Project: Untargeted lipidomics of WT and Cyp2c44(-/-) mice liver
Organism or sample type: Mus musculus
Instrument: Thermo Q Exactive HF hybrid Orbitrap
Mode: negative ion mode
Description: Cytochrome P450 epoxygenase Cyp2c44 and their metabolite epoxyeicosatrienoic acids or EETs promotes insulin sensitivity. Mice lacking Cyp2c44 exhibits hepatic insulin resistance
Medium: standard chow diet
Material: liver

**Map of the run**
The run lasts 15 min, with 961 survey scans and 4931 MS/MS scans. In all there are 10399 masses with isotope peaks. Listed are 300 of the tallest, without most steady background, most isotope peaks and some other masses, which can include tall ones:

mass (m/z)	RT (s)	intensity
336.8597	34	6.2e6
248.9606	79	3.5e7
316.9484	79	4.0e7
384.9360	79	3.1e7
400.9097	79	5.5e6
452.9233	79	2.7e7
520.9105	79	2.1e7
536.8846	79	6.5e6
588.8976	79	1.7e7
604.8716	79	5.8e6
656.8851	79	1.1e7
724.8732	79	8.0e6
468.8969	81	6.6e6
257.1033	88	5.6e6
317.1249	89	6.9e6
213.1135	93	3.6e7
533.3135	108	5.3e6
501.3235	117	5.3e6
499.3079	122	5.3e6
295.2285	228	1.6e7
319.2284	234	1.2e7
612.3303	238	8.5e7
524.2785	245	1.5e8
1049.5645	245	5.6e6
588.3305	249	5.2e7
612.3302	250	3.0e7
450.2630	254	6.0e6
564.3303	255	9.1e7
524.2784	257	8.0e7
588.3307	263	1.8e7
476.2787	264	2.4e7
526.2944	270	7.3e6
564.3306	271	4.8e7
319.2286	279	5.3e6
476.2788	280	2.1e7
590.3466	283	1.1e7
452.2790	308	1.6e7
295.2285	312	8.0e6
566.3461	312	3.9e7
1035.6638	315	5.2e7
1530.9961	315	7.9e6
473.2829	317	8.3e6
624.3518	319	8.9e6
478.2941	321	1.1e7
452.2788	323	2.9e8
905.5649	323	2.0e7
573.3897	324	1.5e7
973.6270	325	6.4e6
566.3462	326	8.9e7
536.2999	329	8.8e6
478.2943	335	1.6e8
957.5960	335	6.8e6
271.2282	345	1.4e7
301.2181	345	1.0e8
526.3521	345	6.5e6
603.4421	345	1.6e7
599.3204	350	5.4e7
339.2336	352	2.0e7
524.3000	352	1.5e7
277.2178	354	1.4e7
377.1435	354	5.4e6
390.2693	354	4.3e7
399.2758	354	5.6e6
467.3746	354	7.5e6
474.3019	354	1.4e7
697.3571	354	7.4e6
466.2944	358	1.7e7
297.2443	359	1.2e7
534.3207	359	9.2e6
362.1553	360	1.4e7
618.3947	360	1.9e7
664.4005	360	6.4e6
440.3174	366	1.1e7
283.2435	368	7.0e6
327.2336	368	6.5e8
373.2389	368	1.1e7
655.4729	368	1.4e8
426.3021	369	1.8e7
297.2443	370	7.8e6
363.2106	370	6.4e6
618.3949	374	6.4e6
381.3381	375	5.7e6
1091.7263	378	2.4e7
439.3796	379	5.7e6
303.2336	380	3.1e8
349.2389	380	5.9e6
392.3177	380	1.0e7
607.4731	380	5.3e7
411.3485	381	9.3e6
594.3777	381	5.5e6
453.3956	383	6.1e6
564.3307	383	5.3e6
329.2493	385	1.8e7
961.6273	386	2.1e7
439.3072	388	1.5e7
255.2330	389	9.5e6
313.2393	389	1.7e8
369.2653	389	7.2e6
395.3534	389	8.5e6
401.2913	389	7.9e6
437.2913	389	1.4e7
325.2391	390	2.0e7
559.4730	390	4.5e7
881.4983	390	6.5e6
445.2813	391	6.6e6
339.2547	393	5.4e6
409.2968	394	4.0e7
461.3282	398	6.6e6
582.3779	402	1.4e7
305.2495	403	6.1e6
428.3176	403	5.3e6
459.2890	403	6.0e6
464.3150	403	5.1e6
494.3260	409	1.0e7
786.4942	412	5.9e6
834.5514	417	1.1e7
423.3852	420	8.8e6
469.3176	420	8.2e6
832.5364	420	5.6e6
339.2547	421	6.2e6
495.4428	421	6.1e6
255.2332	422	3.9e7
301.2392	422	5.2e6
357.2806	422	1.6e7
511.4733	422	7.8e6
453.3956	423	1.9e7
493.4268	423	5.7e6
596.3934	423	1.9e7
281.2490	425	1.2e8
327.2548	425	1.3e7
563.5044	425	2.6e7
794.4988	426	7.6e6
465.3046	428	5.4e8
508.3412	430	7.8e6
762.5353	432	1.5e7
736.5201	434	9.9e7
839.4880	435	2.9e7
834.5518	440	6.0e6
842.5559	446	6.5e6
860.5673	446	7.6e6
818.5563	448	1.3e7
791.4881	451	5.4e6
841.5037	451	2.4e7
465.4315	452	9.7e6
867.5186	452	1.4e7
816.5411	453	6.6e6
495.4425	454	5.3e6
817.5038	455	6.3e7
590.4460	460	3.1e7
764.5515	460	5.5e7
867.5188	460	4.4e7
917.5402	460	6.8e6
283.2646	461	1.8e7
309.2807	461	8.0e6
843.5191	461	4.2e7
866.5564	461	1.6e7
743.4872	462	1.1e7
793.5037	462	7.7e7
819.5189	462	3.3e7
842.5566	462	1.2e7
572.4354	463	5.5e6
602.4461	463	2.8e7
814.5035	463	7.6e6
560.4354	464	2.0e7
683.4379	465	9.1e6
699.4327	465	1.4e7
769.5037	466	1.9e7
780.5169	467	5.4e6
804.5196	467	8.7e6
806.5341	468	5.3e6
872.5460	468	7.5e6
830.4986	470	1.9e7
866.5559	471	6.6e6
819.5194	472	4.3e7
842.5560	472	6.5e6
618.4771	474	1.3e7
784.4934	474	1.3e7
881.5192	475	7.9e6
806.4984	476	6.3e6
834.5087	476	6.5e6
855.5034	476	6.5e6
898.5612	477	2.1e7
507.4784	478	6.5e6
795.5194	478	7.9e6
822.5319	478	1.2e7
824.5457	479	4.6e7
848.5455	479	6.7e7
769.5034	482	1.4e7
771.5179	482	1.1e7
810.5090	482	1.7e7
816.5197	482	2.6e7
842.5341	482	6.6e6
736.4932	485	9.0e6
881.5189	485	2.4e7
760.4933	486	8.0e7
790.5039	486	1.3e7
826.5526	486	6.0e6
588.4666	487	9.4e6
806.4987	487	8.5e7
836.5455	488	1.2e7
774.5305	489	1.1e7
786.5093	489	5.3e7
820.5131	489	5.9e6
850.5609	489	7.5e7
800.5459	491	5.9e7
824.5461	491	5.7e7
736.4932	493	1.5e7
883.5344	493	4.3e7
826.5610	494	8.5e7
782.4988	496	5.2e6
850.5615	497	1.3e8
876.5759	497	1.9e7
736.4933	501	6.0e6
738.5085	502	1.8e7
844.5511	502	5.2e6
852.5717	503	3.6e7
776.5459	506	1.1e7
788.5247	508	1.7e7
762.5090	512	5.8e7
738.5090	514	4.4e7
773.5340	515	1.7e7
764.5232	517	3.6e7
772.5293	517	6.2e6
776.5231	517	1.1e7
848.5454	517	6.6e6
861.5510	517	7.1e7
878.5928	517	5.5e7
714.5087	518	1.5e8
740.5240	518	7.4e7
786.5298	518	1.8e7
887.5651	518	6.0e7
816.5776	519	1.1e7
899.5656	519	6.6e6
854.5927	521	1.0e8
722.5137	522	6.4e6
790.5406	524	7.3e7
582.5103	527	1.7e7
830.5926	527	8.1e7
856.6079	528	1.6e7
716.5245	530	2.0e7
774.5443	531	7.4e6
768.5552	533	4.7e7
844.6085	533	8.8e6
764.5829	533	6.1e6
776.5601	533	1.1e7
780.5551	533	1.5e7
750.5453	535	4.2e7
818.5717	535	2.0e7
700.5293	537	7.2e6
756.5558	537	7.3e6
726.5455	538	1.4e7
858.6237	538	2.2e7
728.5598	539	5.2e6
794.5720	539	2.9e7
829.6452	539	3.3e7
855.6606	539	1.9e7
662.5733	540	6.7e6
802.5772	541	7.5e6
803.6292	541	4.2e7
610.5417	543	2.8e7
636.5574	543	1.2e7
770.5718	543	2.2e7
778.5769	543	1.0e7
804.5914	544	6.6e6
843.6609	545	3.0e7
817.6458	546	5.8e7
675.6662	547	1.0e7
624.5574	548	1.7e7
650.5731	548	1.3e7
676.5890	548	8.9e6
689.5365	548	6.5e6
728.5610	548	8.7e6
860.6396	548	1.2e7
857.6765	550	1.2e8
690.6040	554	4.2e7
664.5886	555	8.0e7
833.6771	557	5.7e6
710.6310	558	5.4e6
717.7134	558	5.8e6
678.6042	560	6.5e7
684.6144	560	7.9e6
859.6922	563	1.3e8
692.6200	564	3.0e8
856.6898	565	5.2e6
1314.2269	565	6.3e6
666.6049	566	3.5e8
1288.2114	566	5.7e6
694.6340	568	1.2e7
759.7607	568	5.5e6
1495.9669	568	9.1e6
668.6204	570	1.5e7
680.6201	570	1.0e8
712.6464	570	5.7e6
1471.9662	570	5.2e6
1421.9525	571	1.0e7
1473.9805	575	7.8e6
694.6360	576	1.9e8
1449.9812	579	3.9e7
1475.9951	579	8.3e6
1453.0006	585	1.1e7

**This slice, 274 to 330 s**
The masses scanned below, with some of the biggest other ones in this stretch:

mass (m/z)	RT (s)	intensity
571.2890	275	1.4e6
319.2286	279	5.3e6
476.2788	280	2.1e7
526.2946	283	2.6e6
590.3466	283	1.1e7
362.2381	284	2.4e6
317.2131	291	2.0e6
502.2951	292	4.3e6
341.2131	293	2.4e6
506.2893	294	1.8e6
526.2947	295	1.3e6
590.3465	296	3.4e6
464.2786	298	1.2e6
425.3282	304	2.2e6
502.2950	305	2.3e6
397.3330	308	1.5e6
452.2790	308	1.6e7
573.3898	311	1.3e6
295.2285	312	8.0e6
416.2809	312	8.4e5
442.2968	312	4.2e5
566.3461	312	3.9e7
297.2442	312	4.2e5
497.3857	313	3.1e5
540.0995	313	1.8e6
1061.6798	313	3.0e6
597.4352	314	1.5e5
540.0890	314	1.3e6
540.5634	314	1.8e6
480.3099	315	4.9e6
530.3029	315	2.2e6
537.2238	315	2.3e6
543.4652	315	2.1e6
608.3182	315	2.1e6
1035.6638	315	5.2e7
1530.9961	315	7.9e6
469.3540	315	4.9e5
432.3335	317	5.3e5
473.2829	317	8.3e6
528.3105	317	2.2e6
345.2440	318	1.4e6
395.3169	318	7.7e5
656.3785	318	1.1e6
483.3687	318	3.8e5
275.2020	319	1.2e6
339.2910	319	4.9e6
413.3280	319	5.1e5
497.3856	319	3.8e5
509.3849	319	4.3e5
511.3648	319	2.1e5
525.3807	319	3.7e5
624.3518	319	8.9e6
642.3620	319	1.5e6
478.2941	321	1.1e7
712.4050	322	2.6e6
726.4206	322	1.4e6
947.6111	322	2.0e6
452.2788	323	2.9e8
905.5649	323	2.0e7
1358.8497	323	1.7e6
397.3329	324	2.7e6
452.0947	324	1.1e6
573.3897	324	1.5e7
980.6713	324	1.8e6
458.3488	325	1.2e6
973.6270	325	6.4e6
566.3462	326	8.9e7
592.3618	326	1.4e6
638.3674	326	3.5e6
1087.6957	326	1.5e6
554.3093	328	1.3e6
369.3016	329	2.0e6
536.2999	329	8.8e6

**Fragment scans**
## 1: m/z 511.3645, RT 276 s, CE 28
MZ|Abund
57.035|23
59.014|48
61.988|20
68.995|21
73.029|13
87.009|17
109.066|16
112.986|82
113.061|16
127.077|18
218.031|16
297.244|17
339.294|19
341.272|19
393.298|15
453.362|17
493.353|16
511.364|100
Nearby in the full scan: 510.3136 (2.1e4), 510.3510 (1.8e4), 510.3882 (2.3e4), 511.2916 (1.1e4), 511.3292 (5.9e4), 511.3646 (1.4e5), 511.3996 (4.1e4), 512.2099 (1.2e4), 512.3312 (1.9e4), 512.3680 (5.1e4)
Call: Ion formula probably C29H51O7-. Another ion of the same compound would help confirm this. The spectrum may be mixed.

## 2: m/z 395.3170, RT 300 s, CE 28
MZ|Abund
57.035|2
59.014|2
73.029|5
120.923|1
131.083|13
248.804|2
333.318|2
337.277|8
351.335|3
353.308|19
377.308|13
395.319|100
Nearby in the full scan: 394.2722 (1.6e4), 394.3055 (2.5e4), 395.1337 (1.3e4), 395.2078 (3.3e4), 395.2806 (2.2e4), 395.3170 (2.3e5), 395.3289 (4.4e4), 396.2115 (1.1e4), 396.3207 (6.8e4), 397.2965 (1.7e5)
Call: The ion is C24H43O4-.
Assigned peaks:
- 57.035 = C3H5O-
- 59.014 = C2H3O2-
- 73.029 = C3H5O2-
- 353.308 = C22H41O3-
- 377.308 = C24H41O3-
- 395.319 = C24H43O4- precursor

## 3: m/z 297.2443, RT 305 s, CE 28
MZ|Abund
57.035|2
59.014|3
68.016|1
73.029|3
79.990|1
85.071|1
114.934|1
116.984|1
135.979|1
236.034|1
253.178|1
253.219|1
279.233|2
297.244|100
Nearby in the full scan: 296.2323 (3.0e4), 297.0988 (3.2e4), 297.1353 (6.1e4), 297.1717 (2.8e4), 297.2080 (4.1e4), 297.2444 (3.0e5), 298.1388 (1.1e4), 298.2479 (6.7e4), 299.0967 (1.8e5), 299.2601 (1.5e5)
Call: Ion formula probably C18H33O3-.
Assigned peaks:
- 57.035 = C3H5O-
- 59.014 = C2H3O2-
- 73.029 = C3H5O2-
- 253.219 = C16H29O2-
- 279.233 = C18H31O2-
- 297.244 = C18H33O3- precursor

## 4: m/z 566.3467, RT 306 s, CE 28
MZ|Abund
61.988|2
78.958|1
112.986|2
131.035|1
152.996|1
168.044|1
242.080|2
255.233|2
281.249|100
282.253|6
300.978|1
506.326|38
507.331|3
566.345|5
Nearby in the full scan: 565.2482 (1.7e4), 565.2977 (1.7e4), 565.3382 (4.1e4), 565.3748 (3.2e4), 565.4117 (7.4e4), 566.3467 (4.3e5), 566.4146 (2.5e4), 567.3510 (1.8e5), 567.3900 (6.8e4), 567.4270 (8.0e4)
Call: LPC 18:1, C26H52NO7P, [M+HCOO]-; lysophosphatidylcholine by its class-specific fragments.
Assigned peaks:
- 281.249 = C18H33O2-
- 506.326 = C25H49NO7P-
- 566.345 = C27H53NO9P- precursor

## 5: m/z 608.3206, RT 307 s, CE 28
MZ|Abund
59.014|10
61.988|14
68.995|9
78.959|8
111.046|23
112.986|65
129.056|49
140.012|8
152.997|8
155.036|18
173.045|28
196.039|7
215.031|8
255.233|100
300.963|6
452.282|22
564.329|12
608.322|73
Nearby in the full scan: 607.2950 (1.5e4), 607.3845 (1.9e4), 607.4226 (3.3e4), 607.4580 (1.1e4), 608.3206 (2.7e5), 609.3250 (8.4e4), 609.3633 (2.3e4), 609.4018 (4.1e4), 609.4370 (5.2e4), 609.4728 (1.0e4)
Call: Losses from the precursor: CO2 to 564.329. Low-mass fragments fit 155.036 C7H7O4-, 129.056 C6H9O3-, 111.046 C6H7O2-, 59.014 C2H3O2-. Formula: undetermined. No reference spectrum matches.

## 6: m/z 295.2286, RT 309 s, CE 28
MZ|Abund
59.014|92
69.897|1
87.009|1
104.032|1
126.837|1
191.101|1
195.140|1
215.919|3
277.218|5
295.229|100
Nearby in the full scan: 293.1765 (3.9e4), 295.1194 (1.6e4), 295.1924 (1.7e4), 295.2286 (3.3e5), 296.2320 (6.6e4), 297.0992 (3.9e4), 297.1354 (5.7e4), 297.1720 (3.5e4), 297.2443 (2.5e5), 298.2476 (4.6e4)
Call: The ion is C18H31O3-.
Assigned peaks:
- 59.014 = C2H3O2-
- 277.218 = C18H29O2-
- 295.229 = C18H31O3- precursor

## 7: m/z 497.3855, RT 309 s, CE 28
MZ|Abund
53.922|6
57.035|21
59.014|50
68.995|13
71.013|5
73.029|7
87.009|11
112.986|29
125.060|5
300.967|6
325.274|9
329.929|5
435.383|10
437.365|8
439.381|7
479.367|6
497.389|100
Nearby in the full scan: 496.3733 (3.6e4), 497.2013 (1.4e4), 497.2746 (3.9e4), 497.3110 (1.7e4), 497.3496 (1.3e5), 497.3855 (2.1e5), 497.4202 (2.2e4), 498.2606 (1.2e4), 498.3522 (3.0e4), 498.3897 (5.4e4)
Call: Low-mass fragments fit 87.009 C3H3O3-, 59.014 C2H3O2-, 57.035 C3H5O-. Formula: undetermined. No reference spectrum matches. The spectrum may be mixed.

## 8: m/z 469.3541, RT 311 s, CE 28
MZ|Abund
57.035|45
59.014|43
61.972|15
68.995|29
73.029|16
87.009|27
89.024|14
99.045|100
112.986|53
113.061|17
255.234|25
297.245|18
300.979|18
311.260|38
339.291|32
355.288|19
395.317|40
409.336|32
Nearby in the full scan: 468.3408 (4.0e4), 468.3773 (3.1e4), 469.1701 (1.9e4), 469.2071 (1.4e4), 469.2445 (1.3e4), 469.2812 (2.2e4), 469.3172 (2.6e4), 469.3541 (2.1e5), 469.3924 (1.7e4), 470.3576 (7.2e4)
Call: Low-mass fragments fit 113.061 C6H9O2-, 99.045 C5H7O2-, 89.024 C3H5O3-, 87.009 C3H3O3-, 59.014 C2H3O2-, 57.035 C3H5O-. Formula: undetermined. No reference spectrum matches.

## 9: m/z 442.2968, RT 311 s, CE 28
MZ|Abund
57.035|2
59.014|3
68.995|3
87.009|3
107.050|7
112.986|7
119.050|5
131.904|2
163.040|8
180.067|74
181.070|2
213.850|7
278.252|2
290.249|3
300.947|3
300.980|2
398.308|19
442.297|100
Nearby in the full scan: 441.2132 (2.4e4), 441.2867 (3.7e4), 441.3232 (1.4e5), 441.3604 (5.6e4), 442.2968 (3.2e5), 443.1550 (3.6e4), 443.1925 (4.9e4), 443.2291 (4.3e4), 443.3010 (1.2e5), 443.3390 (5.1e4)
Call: A weak lead: FA 18:2 amide of tyrosine, C27H41NO4, [M-H]-.
Assigned peaks:
- 107.050 = C7H7O-
- 119.050 = C8H7O-
- 163.040 = C9H7O3-
- 180.067 = C9H10NO3-
- 398.308 = C26H40NO2-
- 442.297 = C27H40NO4- precursor

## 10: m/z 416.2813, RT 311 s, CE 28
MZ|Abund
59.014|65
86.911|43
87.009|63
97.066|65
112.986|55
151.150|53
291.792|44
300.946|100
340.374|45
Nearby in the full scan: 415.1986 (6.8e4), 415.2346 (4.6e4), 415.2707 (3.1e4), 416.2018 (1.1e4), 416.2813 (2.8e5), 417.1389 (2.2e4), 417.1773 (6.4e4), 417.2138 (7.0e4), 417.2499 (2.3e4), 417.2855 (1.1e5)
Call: Ion formula probably C25H38NO4-. Some main peaks are unassigned, so the spectrum may be mixed.

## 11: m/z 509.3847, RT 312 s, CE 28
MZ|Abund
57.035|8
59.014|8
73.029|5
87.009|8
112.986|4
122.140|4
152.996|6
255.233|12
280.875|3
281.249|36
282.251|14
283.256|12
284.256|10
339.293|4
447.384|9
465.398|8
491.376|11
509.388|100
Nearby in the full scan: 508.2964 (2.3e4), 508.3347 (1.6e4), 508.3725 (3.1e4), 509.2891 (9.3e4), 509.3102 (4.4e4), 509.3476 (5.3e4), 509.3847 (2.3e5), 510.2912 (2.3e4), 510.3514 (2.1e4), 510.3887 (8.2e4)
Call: Ion formula probably C30H53O6-. This scan alone may not settle the call.
Assigned peaks:
- 57.035 = C3H5O-
- 59.014 = C2H3O2-
- 73.029 = C3H5O2-
- 87.009 = C3H3O3-
- 255.233 = C16H31O2-
- 281.249 = C18H33O2-
- 447.384 = C29H51O3-
- 491.376 = C30H51O5-
- 509.388 = C30H53O6- precursor

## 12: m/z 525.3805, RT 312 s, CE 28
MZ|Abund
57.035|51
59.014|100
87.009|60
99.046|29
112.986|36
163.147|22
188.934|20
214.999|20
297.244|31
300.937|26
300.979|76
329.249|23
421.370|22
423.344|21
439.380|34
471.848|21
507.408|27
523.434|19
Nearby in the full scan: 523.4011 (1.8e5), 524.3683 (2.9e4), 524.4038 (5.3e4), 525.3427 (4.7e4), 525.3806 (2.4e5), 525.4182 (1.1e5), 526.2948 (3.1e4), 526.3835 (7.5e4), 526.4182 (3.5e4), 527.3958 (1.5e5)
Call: Ion formula probably C30H53O7-.

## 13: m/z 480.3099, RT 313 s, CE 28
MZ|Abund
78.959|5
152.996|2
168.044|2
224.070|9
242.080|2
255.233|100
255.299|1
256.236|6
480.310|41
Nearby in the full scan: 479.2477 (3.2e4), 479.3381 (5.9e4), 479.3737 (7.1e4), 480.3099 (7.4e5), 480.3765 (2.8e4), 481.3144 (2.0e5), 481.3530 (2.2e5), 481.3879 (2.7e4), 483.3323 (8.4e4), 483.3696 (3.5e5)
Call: The ion is C23H47NO7P-. Likely class: Glycerophospholipids.
Assigned peaks:
- 78.959 = O3P-
- 224.070 = C7H15NO5P-
- 255.233 = C16H31O2-
- 480.310 = C23H47NO7P- precursor

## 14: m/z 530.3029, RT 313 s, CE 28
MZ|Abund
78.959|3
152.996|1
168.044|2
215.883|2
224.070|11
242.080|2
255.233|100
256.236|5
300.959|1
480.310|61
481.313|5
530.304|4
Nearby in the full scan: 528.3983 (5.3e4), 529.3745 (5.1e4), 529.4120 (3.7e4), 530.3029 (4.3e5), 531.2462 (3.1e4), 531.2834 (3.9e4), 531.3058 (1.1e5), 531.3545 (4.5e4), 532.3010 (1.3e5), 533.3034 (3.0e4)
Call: Probably LPC 16:0, C24H50NO7P, as [M+Cl]-.
Assigned peaks:
- 255.233 = C16H31O2-
- 530.304 = C24H50ClNO7P- precursor

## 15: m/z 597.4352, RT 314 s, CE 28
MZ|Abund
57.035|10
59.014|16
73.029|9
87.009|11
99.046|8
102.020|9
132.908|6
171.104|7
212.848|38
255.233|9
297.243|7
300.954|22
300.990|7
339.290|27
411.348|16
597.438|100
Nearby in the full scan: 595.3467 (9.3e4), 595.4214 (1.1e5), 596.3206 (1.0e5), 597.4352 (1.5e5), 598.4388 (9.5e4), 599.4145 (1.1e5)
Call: Low-mass fragments fit 102.020 C3H4NO3-, 99.046 C5H7O2-, 87.009 C3H3O3-, 59.014 C2H3O2-, 57.035 C3H5O-. Formula: undetermined. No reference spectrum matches.

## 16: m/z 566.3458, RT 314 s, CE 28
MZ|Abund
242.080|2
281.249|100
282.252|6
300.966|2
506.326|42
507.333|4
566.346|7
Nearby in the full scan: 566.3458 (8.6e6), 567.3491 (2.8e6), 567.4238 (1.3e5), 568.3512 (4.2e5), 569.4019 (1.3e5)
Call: Fragments are those of a lysophosphatidylcholine. Mass fits LPC 18:1, C26H52NO7P, as [M+HCOO]-.
Assigned peaks:
- 281.249 = C18H33O2-
- 506.326 = C25H49NO7P-
- 566.346 = C27H53NO9P- precursor

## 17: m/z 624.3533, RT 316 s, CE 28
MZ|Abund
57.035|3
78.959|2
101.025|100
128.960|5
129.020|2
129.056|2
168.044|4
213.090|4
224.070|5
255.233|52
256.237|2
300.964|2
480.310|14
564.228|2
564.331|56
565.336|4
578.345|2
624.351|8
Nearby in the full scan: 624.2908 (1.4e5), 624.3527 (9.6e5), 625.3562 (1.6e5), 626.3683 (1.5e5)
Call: A weak lead: PC 20:1;O, C28H54NO9P, [M+HCOO]-.
Assigned peaks:
- 101.025 = C4H5O3-
- 224.070 = C7H15NO5P-
- 255.233 = C16H31O2-
- 480.310 = C23H47NO7P-
- 564.331 = C27H51NO9P-
- 624.351 = C29H55NO11P- precursor

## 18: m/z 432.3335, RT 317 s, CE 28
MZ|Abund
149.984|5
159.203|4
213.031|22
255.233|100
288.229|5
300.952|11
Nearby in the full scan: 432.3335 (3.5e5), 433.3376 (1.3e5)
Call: Ion formula probably C23H46NO6-.
Chance of each structure for C22H45NO4 [M+HCOO]-:
- 2-[bis(2-hydroxyethyl)amino]ethyl hexadecanoate, CCCCCCCCCCCCCCCC(=O)OCCN(CCO)CCO, p=12%
- other, p=88%
Assigned peaks:
- 255.233 = C16H31O2-

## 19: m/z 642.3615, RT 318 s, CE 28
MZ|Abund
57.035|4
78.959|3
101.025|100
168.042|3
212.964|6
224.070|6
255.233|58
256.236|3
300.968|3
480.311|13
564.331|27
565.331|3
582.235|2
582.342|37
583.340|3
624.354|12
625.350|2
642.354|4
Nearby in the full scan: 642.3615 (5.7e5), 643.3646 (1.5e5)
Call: A weak lead: PC 20:0;O2, C28H56NO10P, [M+HCOO]-.
Assigned peaks:
- 57.035 = C3H5O-
- 101.025 = C4H5O3-
- 224.070 = C7H15NO5P-
- 255.233 = C16H31O2-
- 480.311 = C23H47NO7P-
- 564.331 = C27H51NO9P-
- 582.342 = C27H53NO10P-
- 624.354 = C29H55NO11P-

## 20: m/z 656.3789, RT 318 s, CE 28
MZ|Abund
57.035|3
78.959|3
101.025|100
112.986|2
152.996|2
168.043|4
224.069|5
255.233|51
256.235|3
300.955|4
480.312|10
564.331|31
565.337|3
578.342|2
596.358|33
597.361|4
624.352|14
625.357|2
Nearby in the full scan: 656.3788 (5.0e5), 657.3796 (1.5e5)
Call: Ion formula probably C30H59NO12P-.
Assigned peaks:
- 101.025 = C4H5O3-
- 224.069 = C7H15NO5P-
- 255.233 = C16H31O2-
- 480.312 = C23H47NO7P-
- 564.331 = C27H51NO9P-
- 596.358 = C28H55NO10P-
- 624.352 = C29H55NO11P-

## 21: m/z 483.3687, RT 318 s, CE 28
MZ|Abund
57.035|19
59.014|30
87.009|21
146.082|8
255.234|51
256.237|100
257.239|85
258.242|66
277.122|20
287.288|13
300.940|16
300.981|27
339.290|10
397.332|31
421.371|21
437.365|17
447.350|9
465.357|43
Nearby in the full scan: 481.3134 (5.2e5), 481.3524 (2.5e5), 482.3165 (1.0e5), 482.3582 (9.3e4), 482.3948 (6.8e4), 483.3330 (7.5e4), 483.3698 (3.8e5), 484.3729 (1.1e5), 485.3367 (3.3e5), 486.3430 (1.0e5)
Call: Losses from the precursor: CH2O2 to 437.365. Low-mass fragments fit 146.082 C6H12NO3-, 87.009 C3H3O3-, 59.014 C2H3O2-, 57.035 C3H5O-. Formula: undetermined. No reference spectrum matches.

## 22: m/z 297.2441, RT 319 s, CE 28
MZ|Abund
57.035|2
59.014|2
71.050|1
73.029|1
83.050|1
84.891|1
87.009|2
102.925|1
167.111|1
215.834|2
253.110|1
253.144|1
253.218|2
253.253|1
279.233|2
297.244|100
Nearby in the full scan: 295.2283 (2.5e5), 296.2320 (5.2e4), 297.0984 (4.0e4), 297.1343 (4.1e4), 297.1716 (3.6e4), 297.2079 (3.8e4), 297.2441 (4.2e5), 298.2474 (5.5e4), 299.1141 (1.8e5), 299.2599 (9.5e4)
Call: The ion is C18H33O3-.
Assigned peaks:
- 57.035 = C3H5O-
- 59.014 = C2H3O2-
- 71.050 = C4H7O-
- 73.029 = C3H5O2-
- 83.050 = C5H7O-
- 87.009 = C3H3O3-
- 253.218 = C16H29O2-
- 253.253 = C17H33O-
- 279.233 = C18H31O2-
- 297.244 = C18H33O3- precursor

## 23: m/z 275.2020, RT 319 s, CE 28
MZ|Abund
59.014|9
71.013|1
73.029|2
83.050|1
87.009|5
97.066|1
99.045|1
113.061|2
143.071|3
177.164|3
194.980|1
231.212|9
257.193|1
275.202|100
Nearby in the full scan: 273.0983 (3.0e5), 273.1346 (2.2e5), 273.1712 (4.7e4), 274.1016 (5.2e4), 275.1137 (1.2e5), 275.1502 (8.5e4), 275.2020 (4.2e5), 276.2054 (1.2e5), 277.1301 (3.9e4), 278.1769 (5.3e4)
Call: A weak lead: FA 18:4, C18H28O2, [M-H]-.
Assigned peaks:
- 59.014 = C2H3O2-
- 71.013 = C3H3O2-
- 73.029 = C3H5O2-
- 83.050 = C5H7O-
- 97.066 = C6H9O-
- 99.045 = C5H7O2-
- 113.061 = C6H9O2-
- 231.212 = C17H27-
- 257.193 = C18H25O-
- 275.202 = C18H27O2- precursor

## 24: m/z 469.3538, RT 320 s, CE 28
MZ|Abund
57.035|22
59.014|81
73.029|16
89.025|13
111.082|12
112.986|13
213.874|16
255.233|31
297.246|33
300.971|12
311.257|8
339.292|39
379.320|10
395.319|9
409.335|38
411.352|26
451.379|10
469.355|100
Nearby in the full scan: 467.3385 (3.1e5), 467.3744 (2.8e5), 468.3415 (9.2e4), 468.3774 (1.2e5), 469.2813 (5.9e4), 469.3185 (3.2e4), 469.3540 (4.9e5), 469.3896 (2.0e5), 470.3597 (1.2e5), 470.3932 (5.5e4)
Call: The ion is C27H49O6-.
Assigned peaks:
- 57.035 = C3H5O-
- 59.014 = C2H3O2-
- 73.029 = C3H5O2-
- 89.025 = C3H5O3-
- 111.082 = C7H11O-
- 255.233 = C16H31O2-
- 339.292 = C21H39O3-
- 409.335 = C25H45O4-
- 469.355 = C27H49O6- precursor

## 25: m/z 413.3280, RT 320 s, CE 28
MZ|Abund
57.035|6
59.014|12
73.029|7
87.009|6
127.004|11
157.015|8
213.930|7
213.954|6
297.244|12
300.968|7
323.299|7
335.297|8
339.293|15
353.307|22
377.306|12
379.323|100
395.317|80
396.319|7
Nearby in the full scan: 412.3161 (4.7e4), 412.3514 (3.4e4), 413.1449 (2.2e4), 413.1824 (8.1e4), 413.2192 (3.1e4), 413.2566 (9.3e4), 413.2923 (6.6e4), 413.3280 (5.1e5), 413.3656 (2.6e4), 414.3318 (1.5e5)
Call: The ion is C24H45O5-.
Assigned peaks:
- 57.035 = C3H5O-
- 59.014 = C2H3O2-
- 73.029 = C3H5O2-
- 87.009 = C3H3O3-
- 127.004 = C5H3O4-
- 297.244 = C18H33O3-
- 335.297 = C22H39O2-
- 353.307 = C22H41O3-
- 377.306 = C24H41O3-
- 395.317 = C24H43O4-

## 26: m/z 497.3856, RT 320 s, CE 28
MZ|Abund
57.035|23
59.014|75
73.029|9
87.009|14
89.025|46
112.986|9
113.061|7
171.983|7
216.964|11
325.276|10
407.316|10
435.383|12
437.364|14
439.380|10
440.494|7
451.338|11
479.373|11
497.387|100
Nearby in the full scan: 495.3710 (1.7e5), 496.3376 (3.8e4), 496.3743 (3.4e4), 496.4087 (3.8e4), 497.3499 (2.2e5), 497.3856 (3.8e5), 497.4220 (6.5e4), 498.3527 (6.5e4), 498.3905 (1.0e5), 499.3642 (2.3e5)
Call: Ion formula probably C29H53O6-.
Assigned peaks:
- 57.035 = C3H5O-
- 59.014 = C2H3O2-
- 73.029 = C3H5O2-
- 87.009 = C3H3O3-
- 89.025 = C3H5O3-
- 113.061 = C6H9O2-
- 325.276 = C20H37O3-
- 407.316 = C25H43O4-
- 437.364 = C27H49O4-
- 439.380 = C27H51O4-
- 479.373 = C29H51O5-
- 497.387 = C29H53O6- precursor

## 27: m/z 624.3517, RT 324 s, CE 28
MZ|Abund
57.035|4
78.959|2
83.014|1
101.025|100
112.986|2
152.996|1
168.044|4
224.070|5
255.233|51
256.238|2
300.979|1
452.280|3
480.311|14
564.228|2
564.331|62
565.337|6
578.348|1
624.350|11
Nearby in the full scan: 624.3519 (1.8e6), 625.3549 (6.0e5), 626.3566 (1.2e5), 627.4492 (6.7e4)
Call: A weak lead: PC 20:1;O, C28H54NO9P, [M+HCOO]-.
Assigned peaks:
- 101.025 = C4H5O3-
- 224.070 = C7H15NO5P-
- 255.233 = C16H31O2-
- 480.311 = C23H47NO7P-
- 564.331 = C27H51NO9P-
- 624.350 = C29H55NO11P- precursor

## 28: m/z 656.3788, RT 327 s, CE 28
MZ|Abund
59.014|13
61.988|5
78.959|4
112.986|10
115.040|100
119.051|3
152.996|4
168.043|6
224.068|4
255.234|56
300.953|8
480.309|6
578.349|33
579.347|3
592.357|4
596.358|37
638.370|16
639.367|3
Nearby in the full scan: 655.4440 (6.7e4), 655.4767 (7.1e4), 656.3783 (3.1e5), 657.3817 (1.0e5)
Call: Ion formula probably C30H59NO12P-. Another ion of the same compound would help confirm this.
Assigned peaks:
- 59.014 = C2H3O2-
- 115.040 = C5H7O3-
- 168.043 = C4H11NO4P-
- 255.234 = C16H31O2-
- 480.309 = C23H47NO7P-
- 578.349 = C28H53NO9P-
- 596.358 = C28H55NO10P-
- 638.370 = C30H57NO11P-

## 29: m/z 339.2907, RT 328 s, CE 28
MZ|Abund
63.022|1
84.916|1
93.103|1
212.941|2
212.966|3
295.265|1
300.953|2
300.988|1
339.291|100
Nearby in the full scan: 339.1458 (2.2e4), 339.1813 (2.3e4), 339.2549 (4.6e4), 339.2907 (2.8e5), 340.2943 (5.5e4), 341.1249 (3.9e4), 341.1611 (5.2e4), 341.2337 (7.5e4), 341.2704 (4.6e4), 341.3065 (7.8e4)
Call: Ion formula probably C21H39O3-.

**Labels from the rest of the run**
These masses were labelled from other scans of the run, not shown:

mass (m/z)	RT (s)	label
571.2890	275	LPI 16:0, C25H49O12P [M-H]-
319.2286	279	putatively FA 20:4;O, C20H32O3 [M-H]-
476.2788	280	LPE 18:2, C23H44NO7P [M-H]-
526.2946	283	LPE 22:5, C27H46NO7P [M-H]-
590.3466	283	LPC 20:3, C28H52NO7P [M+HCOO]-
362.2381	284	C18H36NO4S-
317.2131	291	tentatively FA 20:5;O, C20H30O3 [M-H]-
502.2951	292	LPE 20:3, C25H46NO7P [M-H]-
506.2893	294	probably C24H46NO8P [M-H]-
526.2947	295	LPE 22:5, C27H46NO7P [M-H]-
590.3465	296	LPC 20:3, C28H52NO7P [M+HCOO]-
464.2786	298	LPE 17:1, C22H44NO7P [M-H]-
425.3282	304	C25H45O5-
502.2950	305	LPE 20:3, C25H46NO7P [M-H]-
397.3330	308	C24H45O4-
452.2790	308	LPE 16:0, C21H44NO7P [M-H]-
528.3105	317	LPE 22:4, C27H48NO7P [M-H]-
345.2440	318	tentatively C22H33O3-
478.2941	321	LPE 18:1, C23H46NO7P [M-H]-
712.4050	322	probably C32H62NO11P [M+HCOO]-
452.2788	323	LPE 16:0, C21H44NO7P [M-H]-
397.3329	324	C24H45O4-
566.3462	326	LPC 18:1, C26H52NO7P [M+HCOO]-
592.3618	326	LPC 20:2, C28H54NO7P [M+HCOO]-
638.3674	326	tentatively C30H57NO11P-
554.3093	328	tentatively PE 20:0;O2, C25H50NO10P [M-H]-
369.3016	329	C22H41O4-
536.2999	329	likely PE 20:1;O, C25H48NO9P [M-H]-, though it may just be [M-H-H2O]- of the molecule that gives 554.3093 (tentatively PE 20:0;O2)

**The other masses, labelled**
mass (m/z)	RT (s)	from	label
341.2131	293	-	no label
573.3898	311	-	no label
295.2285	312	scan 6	C18H31O3-
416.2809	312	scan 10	tentatively C25H38NO4- (the spectrum may be mixed)
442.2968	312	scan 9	tentatively FA 18:2 amide of tyrosine, C27H41NO4 [M-H]-
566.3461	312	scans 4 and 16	LPC 18:1, C26H52NO7P [M+HCOO]-
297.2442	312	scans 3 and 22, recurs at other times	tentatively C18H33O3- (perhaps background, or a peak's tail)
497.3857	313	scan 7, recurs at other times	no label (perhaps background, or a peak's tail)
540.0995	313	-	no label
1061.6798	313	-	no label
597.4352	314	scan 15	no label
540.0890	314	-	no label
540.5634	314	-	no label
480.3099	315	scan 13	C23H47NO7P-
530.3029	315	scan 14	likely LPC 16:0, C24H50NO7P [M+Cl]-
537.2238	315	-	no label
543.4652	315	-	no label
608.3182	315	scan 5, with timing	probably [M+CF3COO]- of the molecule that gives 530.3029 (likely LPC 16:0)
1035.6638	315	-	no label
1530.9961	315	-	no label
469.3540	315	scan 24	C27H49O6-
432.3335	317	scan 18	tentatively C23H46NO6-
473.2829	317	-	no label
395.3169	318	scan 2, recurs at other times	C24H43O4- (perhaps background, or a peak's tail)
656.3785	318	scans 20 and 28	tentatively C30H59NO12P-
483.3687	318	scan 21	no label
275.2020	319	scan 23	tentatively FA 18:4, C18H28O2 [M-H]-
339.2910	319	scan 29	tentatively C21H39O3-
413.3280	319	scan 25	C24H45O5-
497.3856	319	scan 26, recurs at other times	tentatively C29H53O6- (perhaps background, or a peak's tail)
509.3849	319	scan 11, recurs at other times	tentatively C30H53O6- (perhaps background, or a peak's tail)
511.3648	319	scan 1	tentatively C29H51O7- (the spectrum may be mixed)
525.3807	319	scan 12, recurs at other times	tentatively C30H53O7- (perhaps background, or a peak's tail)
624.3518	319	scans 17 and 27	tentatively PC 20:1;O, C28H54NO9P [M+HCOO]-
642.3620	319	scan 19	tentatively PC 20:0;O2, C28H56NO10P [M+HCOO]-
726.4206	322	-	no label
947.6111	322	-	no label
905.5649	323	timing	probably [2M-H]- of the molecule that gives 452.2788 (LPE 16:0)
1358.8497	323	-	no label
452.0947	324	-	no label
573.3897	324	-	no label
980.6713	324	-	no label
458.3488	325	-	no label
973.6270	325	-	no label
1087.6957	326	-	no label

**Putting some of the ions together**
- At 315 s, 2 masses probably come from one molecule, likely LPC 16:0 (C24H50NO7P): 530.3029 [M+Cl]- and 608.3182 [M+CF3COO]-.
- At 323 s, 2 masses probably come from one molecule, LPE 16:0 (C21H44NO7P): 452.2788 [M-H]- and 905.5649 [2M-H]-.